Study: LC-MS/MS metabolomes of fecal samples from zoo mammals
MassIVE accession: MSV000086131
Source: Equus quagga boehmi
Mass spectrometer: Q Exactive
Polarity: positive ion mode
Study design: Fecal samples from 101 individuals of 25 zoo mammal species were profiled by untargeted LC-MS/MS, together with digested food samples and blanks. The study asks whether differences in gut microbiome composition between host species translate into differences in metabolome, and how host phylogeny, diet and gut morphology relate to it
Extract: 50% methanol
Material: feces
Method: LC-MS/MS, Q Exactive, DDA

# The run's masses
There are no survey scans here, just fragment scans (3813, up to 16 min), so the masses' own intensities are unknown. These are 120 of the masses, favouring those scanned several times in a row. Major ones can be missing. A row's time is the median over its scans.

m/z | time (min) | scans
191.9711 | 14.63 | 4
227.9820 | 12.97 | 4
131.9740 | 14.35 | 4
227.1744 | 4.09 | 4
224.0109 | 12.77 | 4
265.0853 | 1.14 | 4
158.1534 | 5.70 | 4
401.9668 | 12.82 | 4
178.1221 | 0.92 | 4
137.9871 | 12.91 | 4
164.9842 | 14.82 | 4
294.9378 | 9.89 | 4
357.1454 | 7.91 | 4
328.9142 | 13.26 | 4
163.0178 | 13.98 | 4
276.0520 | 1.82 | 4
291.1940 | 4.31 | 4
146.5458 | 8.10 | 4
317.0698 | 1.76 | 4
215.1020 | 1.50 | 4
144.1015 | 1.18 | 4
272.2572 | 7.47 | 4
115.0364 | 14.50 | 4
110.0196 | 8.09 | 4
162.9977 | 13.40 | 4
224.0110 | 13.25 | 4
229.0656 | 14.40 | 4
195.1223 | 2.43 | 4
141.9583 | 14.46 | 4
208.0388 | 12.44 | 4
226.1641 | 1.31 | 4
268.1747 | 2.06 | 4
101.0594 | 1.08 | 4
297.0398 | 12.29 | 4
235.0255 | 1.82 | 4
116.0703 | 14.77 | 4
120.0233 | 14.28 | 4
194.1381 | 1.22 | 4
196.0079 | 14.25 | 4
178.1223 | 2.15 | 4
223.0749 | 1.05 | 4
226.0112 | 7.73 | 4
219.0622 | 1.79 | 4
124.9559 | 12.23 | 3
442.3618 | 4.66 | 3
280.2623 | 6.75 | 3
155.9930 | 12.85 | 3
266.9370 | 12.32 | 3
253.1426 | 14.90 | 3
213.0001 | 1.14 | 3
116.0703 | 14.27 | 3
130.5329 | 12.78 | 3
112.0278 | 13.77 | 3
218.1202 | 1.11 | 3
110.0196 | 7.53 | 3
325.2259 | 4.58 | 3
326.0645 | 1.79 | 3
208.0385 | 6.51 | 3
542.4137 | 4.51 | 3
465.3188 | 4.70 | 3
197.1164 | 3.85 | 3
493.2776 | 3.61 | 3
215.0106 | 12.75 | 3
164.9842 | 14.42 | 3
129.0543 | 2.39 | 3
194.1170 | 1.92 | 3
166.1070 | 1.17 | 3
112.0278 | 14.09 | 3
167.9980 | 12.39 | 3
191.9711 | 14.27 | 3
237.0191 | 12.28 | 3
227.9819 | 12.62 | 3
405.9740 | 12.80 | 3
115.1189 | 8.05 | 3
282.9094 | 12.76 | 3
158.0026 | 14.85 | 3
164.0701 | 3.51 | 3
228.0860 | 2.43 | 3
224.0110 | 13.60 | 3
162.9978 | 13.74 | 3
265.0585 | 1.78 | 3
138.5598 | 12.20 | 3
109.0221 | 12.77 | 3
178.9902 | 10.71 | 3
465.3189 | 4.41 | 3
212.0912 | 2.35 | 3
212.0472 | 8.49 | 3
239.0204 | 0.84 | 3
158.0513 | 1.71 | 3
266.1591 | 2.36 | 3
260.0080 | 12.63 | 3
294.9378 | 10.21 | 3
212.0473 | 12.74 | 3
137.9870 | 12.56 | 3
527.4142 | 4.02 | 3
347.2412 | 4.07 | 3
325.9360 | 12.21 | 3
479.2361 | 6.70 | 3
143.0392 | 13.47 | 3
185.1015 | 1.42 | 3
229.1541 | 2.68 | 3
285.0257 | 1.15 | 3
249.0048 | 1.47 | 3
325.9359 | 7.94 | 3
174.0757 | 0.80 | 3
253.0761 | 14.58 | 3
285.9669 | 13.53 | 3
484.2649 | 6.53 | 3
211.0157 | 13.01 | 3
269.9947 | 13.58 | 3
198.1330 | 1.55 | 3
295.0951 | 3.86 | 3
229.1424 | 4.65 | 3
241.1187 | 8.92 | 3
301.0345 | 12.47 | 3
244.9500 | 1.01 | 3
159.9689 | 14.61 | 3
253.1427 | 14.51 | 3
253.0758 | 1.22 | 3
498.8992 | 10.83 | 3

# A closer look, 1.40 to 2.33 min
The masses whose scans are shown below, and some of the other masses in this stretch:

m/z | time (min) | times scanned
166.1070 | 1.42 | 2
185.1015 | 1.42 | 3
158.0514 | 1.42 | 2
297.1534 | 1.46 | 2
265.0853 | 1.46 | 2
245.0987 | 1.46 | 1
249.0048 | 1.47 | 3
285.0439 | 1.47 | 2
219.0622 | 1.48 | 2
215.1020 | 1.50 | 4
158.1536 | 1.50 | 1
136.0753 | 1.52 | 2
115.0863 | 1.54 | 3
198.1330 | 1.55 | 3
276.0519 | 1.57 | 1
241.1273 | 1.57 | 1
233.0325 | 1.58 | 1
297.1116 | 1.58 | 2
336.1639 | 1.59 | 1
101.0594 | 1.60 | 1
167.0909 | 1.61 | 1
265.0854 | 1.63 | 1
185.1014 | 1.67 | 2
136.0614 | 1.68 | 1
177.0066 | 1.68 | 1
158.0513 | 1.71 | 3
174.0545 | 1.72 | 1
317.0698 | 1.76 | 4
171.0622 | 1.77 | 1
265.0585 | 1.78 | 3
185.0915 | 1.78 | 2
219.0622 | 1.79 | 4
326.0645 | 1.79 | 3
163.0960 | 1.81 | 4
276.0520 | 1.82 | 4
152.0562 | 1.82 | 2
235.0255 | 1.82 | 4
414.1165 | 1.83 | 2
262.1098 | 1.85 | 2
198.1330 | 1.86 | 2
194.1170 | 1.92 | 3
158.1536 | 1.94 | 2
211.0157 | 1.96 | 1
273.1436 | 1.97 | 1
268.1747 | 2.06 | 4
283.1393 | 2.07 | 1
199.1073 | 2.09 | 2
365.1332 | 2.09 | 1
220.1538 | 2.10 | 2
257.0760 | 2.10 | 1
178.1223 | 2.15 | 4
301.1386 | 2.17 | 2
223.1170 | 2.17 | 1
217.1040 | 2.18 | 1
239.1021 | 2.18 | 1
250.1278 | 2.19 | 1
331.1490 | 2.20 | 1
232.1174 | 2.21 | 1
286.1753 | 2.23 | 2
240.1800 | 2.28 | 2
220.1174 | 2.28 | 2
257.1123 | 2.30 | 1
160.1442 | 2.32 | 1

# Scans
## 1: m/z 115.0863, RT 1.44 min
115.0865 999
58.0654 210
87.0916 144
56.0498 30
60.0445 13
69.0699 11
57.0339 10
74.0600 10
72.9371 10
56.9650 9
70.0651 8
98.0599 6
[M+H]+ of C5H10N2O; best candidate, uncertain: 1,3-Dimethyl-2-imidazolidinone, CN1CCN(C)C1=O.
Peak assignments:
  56.0498: C3H6N+ (C2H5NO lost)
  57.0339: C3H5O+ (C2H6N2 lost)
  58.0654: C3H8N+ (C2H3NO lost)
  60.0445: C2H6NO+ (C3H5N lost)
  74.0600: C3H8NO+ (C2H3N lost)
  87.0916: C4H11N2+ (CO lost)
  115.0865: C5H11N2O+ (precursor)
Structure candidates for C5H10N2O [M+H]+, most likely first:
  1,3-Dimethyl-2-imidazolidinone, CN1CCN(C)C1=O: 67%
  1-methylpiperazin-2-one, CN1CCNCC1=O: 7%
  none of these: 26%

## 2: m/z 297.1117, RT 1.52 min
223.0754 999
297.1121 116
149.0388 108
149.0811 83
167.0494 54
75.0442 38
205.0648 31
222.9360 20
Formula candidates: C18H17O4+, score 0.77. Under C18H17O4+: assigned product ions: 223.0754 C15H11O2+, 167.0494 C12H7O+.

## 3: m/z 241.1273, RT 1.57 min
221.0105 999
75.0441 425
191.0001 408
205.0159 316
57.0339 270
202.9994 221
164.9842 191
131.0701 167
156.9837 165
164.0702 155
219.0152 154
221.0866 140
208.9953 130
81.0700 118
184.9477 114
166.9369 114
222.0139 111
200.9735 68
Likely formula C9H20O7 ([M+H]+, ion C9H21O7+). Much of the strong signal is not assigned to this ion.

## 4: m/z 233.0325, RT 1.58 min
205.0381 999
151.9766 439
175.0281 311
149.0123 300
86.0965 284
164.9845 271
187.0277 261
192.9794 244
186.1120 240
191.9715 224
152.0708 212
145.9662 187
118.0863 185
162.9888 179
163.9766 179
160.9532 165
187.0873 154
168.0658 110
Probably not a sample metabolite as such: iron adduct ion, FeC5H13N4O3+.

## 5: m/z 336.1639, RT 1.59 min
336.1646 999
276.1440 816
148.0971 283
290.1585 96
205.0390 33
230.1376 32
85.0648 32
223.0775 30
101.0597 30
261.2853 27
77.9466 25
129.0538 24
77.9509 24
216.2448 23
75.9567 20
Ion formula C14H26NO8+; adduct and structure open.
Peak assignments:
  148.0971: C6H14NO3+
  276.1440: C12H22NO6+ (C2H4O2 lost)
  336.1646: C14H26NO8+ (precursor)

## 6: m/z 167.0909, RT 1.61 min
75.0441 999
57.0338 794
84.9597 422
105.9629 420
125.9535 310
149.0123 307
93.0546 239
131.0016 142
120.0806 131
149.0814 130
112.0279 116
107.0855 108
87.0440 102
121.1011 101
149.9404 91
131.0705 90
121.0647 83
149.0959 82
Mass differences fit H2O to 149.0814. Low-mass fragments fit 93.0546 C3H9O3+, 75.0441 C3H7O2+.

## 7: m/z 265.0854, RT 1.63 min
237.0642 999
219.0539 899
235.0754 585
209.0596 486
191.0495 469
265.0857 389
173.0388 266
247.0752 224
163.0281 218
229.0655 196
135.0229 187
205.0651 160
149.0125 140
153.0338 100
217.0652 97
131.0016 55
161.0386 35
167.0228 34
Probably not a sample metabolite as such: calcium adduct ion, CaC12H16N3Na+.

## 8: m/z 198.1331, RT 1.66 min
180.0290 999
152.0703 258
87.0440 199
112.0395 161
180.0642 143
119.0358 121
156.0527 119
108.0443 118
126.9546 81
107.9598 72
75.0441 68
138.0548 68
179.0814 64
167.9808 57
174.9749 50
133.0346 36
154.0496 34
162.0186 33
Ion formula C7H20NO5+; adduct and structure open. This scan alone may not settle the call. Much of the strong signal is not assigned to this ion.

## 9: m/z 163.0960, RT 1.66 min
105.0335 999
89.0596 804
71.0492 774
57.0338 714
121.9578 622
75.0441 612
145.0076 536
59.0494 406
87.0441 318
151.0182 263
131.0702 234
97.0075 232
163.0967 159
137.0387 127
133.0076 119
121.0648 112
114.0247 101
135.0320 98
Ion formula C7H15O4+; adduct and structure open. Another ion of the same compound would help confirm this.
Peak assignments:
  57.0338: C3H5O+
  59.0494: C3H7O+
  71.0492: C4H7O+ (C3H8O3 lost)
  75.0441: C3H7O2+ (C4H8O2 lost)
  87.0441: C4H7O2+ (C3H8O2 lost)
  89.0596: C4H9O2+ (C3H6O2 lost)
  131.0702: C6H11O3+ (CH4O lost)
  163.0967: C7H15O4+ (precursor)

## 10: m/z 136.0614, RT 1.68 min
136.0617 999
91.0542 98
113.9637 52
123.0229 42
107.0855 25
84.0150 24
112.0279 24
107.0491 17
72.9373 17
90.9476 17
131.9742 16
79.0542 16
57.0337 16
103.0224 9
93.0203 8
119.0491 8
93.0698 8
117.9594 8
Best ion formula, uncertain: C5H6N5+.

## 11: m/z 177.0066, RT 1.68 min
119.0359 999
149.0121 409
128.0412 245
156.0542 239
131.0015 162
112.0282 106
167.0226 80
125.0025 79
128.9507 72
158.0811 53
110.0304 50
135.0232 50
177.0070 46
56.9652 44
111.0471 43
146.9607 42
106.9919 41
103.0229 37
Likely metal adduct ion. This scan alone may not settle the call.

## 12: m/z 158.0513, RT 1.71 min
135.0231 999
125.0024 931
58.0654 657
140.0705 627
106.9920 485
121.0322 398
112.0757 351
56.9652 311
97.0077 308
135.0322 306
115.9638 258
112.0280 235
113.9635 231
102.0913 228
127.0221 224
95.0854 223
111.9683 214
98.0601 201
Low-mass fragments fit 112.0757 C6H10NO+, 98.0601 C5H8NO+.

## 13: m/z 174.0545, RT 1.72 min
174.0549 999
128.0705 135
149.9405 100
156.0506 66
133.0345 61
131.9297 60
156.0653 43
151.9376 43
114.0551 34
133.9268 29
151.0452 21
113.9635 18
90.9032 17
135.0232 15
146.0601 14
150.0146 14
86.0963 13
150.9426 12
Mass differences fit CO to 146.0601.

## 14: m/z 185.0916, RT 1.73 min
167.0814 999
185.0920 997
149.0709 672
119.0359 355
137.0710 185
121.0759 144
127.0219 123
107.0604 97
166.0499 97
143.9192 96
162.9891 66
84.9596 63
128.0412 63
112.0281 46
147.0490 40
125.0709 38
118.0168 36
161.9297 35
Likely formula C8H12N2O3 ([M+H]+, ion C8H13N2O3+). Likely class: Diazines.
Peak assignments:
  107.0604: C6H7N2+ (C2H6O3 lost)
  119.0359: C7H5NO+•
  121.0759: C7H9N2+ (CH2O2 + H2O lost)
  137.0710: C7H9N2O+ (CH4O2 lost)
  149.0709: C8H9N2O+ (2 H2O lost)
  167.0814: C8H11N2O2+ (H2O lost)
  185.0920: C8H13N2O3+ (precursor)

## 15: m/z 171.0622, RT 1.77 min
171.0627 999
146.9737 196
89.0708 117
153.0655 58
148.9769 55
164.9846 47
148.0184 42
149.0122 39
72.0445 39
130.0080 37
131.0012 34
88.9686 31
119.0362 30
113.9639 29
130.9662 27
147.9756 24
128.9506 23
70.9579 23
Ion formula C6H12NaO4+; adduct and structure open. Another ion of the same compound would help confirm this.

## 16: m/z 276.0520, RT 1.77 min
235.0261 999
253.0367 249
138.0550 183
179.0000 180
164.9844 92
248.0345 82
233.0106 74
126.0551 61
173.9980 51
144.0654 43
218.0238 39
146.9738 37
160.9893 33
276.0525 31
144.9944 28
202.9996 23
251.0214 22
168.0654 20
Likely metal adduct ion.

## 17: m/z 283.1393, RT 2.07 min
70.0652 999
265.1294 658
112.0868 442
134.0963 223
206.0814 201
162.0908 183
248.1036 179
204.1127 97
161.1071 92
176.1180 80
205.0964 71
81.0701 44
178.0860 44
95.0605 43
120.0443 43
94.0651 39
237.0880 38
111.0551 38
Likely formula C12H18N4O4 ([M+H]+, ion C12H19N4O4+). Likely class: Carboxylic acids and derivatives.
Peak assignments:
  70.0652: C4H8N+
  81.0701: C6H9+
  95.0605: C5H7N2+
  112.0868: C5H10N3+
  120.0443: C7H6NO+
  134.0963: C9H12N+
  161.1071: C10H13N2+
  162.0908: C10H12NO+
  176.1180: C10H14N3+
  178.0860: C10H12NO2+
  204.1127: C11H14N3O+ (CH5NO3 lost)
  205.0964: C11H13N2O2+ (CH6N2O2 lost)
  206.0814: C11H12NO3+ (CH7N3O lost)
  248.1036: C12H14N3O3+ (H2O + NH3 lost)
  265.1294: C12H17N4O3+ (H2O lost)
Structure candidates for C12H18N4O4 [M+H]+, most likely first:
  N=C(N)NCCCC(C(=O)O)n1c(C=O)ccc1CO (in silico): 13%
  NC(N)=NCCCC(N=Cc1ccc(CO)o1)C(=O)O: 9%
  none of these: 78%

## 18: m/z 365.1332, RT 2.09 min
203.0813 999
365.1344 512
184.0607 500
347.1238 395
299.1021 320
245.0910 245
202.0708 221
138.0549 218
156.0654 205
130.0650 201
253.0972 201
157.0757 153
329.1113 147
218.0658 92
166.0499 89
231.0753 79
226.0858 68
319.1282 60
Best ion formula, uncertain: C17H21N2O7+.
Peak assignments:
  130.0650: C9H8N+
  138.0549: C7H8NO2+
  156.0654: C7H10NO3+
  157.0757: C10H9N2+
  166.0499: C8H8NO3+
  184.0607: C8H10NO4+
  202.0708: C8H12NO5+
  203.0813: C11H11N2O2+
  218.0658: C8H12NO6+
  226.0858: C14H12NO2+
  231.0753: C12H11N2O3+
  245.0910: C13H13N2O3+
  253.0972: C15H13N2O2+
  299.1021: C16H15N2O4+
  319.1282: C16H19N2O5+ (CH2O2 lost)
  347.1238: C17H19N2O6+ (H2O lost)
  365.1344: C17H21N2O7+ (precursor)

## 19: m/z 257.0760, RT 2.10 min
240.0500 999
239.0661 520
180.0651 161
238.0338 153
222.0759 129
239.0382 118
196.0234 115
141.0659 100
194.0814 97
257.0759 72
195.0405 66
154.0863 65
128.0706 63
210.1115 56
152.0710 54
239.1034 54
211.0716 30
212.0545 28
Best ion formula, uncertain: C10H13N2O6+.
Peak assignments:
  128.0706: C6H10NO2+
  141.0659: C6H9N2O2+
  152.0710: C8H10NO2+
  154.0863: C8H12NO2+
  180.0651: C9H10NO3+ (CH3NO3 lost)
  195.0405: C8H7N2O4+ (C2H6O2 lost)
  196.0234: C8H6NO5+ (C2H7NO lost)
  239.0661: C10H11N2O5+ (H2O lost)
  240.0500: C10H10NO6+ (NH3 lost)
  257.0759: C10H13N2O6+ (precursor)

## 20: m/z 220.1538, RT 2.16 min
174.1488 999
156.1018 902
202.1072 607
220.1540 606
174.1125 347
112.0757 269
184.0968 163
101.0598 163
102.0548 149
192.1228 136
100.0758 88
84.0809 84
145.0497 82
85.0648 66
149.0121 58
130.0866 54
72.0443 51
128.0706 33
Likely formula C10H21NO4 ([M+H]+, ion C10H22NO4+). Likely class: Carboxylic acids and derivatives.
Peak assignments:
  72.0443: C3H6NO+
  84.0809: C5H10N+
  85.0648: C5H9O+
  100.0758: C5H10NO+
  101.0598: C5H9O2+
  102.0548: C4H8NO2+
  112.0757: C6H10NO+
  130.0866: C6H12NO2+ (C4H10O2 lost)
  156.1018: C8H14NO2+
  174.1125: C8H16NO3+ (C2H6O lost)
  174.1488: C9H20NO2+ (CH2O2 lost)
  192.1228: C8H18NO4+ (C2H4 lost)
  220.1540: C10H22NO4+ (precursor)

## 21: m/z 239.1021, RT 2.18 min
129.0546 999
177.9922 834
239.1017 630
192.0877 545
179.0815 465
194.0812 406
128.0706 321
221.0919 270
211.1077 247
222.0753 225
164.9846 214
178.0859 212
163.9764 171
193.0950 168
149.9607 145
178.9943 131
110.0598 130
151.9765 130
Ion formula C11H15N2O4+; adduct and structure open.
Peak assignments:
  110.0598: C6H8NO+
  128.0706: C6H10NO2+
  129.0546: C6H9O3+
  178.0859: C10H12NO2+ (CH3NO2 lost)
  179.0815: C9H11N2O2+ (C2H4O2 lost)
  194.0812: C10H12NO3+ (CH3NO lost)
  211.1077: C10H15N2O3+ (CO lost)
  221.0919: C11H13N2O3+ (H2O lost)
  222.0753: C11H12NO4+ (NH3 lost)
  239.1017: C11H15N2O4+ (precursor)
Structure candidates for C11H14N2O4 [M+H]+, most likely first:
  4-AHCP, NC(CC1=CCCCc2o[nH]c(=O)c21)C(=O)O: 10%
  none of these: 90%

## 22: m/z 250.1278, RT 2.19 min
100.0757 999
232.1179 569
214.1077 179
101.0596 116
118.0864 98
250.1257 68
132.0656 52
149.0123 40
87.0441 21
Ion formula C10H20NO6+; adduct and structure open.
Peak assignments:
  100.0757: C5H10NO+
  101.0596: C5H9O2+
  118.0864: C5H12NO2+
  132.0656: C5H10NO3+
  214.1077: C10H16NO4+ (2 H2O lost)
  232.1179: C10H18NO5+ (H2O lost)
  250.1257: C10H20NO6+ (precursor)

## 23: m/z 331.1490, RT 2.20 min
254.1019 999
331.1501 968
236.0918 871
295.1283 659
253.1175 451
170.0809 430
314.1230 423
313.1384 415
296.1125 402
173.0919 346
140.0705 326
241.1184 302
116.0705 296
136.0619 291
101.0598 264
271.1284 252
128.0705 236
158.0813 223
Likely formula C14H22N2O7 ([M+H]+, ion C14H23N2O7+).
Peak assignments:
  101.0598: C5H9O2+
  116.0705: C5H10NO2+
  128.0705: C6H10NO2+
  140.0705: C7H10NO2+
  158.0813: C7H12NO3+
  170.0809: C8H12NO3+
  173.0919: C7H13N2O3+
  236.0918: C12H14NO4+
  241.1184: C11H17N2O4+ (C3H6O3 lost)
  253.1175: C12H17N2O4+ (C2H6O3 lost)
  254.1019: C12H16NO5+ (C2H7NO2 lost)
  271.1284: C12H19N2O5+ (C2H4O2 lost)
  295.1283: C14H19N2O5+ (2 H2O lost)
  296.1125: C14H18NO6+ (H2O + NH3 lost)
  313.1384: C14H21N2O6+ (H2O lost)
  314.1230: C14H20NO7+ (NH3 lost)
  331.1501: C14H23N2O7+ (precursor)

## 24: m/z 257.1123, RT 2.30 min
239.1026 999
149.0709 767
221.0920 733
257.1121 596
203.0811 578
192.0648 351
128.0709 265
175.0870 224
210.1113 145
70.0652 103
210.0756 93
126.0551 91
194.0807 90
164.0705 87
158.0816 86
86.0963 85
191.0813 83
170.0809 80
Likely formula C11H16N2O5 ([M+H]+, ion C11H17N2O5+).
Peak assignments:
  70.0652: C4H8N+
  86.0963: C5H12N+
  126.0551: C6H8NO2+
  128.0709: C6H10NO2+
  149.0709: C8H9N2O+
  158.0816: C7H12NO3+ (C4H5NO2 lost)
  164.0705: C9H10NO2+ (C2H7NO3 lost)
  170.0809: C8H12NO3+ (C3H5NO2 lost)
  175.0870: C10H11N2O+
  191.0813: C10H11N2O2+
  192.0648: C10H10NO3+
  194.0807: C10H12NO3+ (CH5NO2 lost)
  203.0811: C11H11N2O2+ (3 H2O lost)
  210.0756: C10H12NO4+ (CH5NO lost)
  221.0920: C11H13N2O3+ (2 H2O lost)
  239.1026: C11H15N2O4+ (H2O lost)
  257.1121: C11H17N2O5+ (precursor)

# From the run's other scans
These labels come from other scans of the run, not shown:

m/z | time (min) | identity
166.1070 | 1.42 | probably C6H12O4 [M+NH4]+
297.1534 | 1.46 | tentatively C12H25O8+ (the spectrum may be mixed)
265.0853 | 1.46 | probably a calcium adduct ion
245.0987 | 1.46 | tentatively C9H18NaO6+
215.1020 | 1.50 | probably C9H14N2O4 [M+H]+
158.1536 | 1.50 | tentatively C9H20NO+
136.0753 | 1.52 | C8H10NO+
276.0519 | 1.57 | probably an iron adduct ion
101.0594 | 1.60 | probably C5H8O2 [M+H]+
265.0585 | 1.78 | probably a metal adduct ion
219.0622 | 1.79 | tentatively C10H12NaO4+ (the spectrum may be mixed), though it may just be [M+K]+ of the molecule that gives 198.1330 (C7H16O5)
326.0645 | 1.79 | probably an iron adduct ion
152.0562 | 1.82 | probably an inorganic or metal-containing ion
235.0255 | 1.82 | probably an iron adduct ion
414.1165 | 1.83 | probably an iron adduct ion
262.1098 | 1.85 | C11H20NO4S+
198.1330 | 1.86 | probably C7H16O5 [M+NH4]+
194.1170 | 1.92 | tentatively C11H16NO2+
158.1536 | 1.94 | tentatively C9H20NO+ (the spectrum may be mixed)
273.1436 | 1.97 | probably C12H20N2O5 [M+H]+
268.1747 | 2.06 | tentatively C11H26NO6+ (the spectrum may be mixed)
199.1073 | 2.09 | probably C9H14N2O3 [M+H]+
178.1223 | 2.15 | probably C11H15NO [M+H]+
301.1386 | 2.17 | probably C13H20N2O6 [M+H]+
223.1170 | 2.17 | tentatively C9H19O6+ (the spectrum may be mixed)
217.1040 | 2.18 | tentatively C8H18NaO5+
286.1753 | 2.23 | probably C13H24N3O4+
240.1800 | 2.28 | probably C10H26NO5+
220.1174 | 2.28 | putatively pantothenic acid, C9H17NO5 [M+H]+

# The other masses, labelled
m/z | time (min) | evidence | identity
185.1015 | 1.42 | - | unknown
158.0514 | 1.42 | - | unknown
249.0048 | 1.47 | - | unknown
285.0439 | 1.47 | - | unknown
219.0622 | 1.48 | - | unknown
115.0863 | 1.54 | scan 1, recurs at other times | tentatively 1,3-Dimethyl-2-imidazolidinone, C5H10N2O [M+H]+ (perhaps background, or a peak's tail)
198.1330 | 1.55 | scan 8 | probably C7H20NO5+ (the spectrum may be mixed)
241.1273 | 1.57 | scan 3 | probably C9H20O7 [M+H]+ (the spectrum may be mixed)
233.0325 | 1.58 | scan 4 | probably an iron adduct ion
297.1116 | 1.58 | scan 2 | unknown
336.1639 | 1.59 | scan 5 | C14H26NO8+
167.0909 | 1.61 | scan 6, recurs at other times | unknown (perhaps background, or a peak's tail)
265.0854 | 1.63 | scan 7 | probably a calcium adduct ion
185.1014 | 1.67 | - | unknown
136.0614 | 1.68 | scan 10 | tentatively C5H6N5+
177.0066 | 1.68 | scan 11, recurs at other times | probably a metal adduct ion (perhaps background, or a peak's tail)
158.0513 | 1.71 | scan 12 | unknown
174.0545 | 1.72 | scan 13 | unknown
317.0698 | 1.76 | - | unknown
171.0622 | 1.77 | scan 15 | probably C6H12NaO4+
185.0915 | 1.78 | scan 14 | probably C8H12N2O3 [M+H]+
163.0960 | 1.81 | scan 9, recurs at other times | probably C7H15O4+ (perhaps background, or a peak's tail)
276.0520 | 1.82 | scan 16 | probably a metal adduct ion
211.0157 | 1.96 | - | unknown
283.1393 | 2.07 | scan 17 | probably C12H18N4O4 [M+H]+
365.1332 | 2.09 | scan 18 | tentatively C17H21N2O7+
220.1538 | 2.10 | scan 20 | probably C10H21NO4 [M+H]+
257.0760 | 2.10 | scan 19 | tentatively C10H13N2O6+
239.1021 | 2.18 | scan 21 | C11H15N2O4+
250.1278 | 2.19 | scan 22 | C10H20NO6+
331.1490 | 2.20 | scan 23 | probably C14H22N2O7 [M+H]+
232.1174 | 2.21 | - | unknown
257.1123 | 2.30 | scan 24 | probably C11H16N2O5 [M+H]+
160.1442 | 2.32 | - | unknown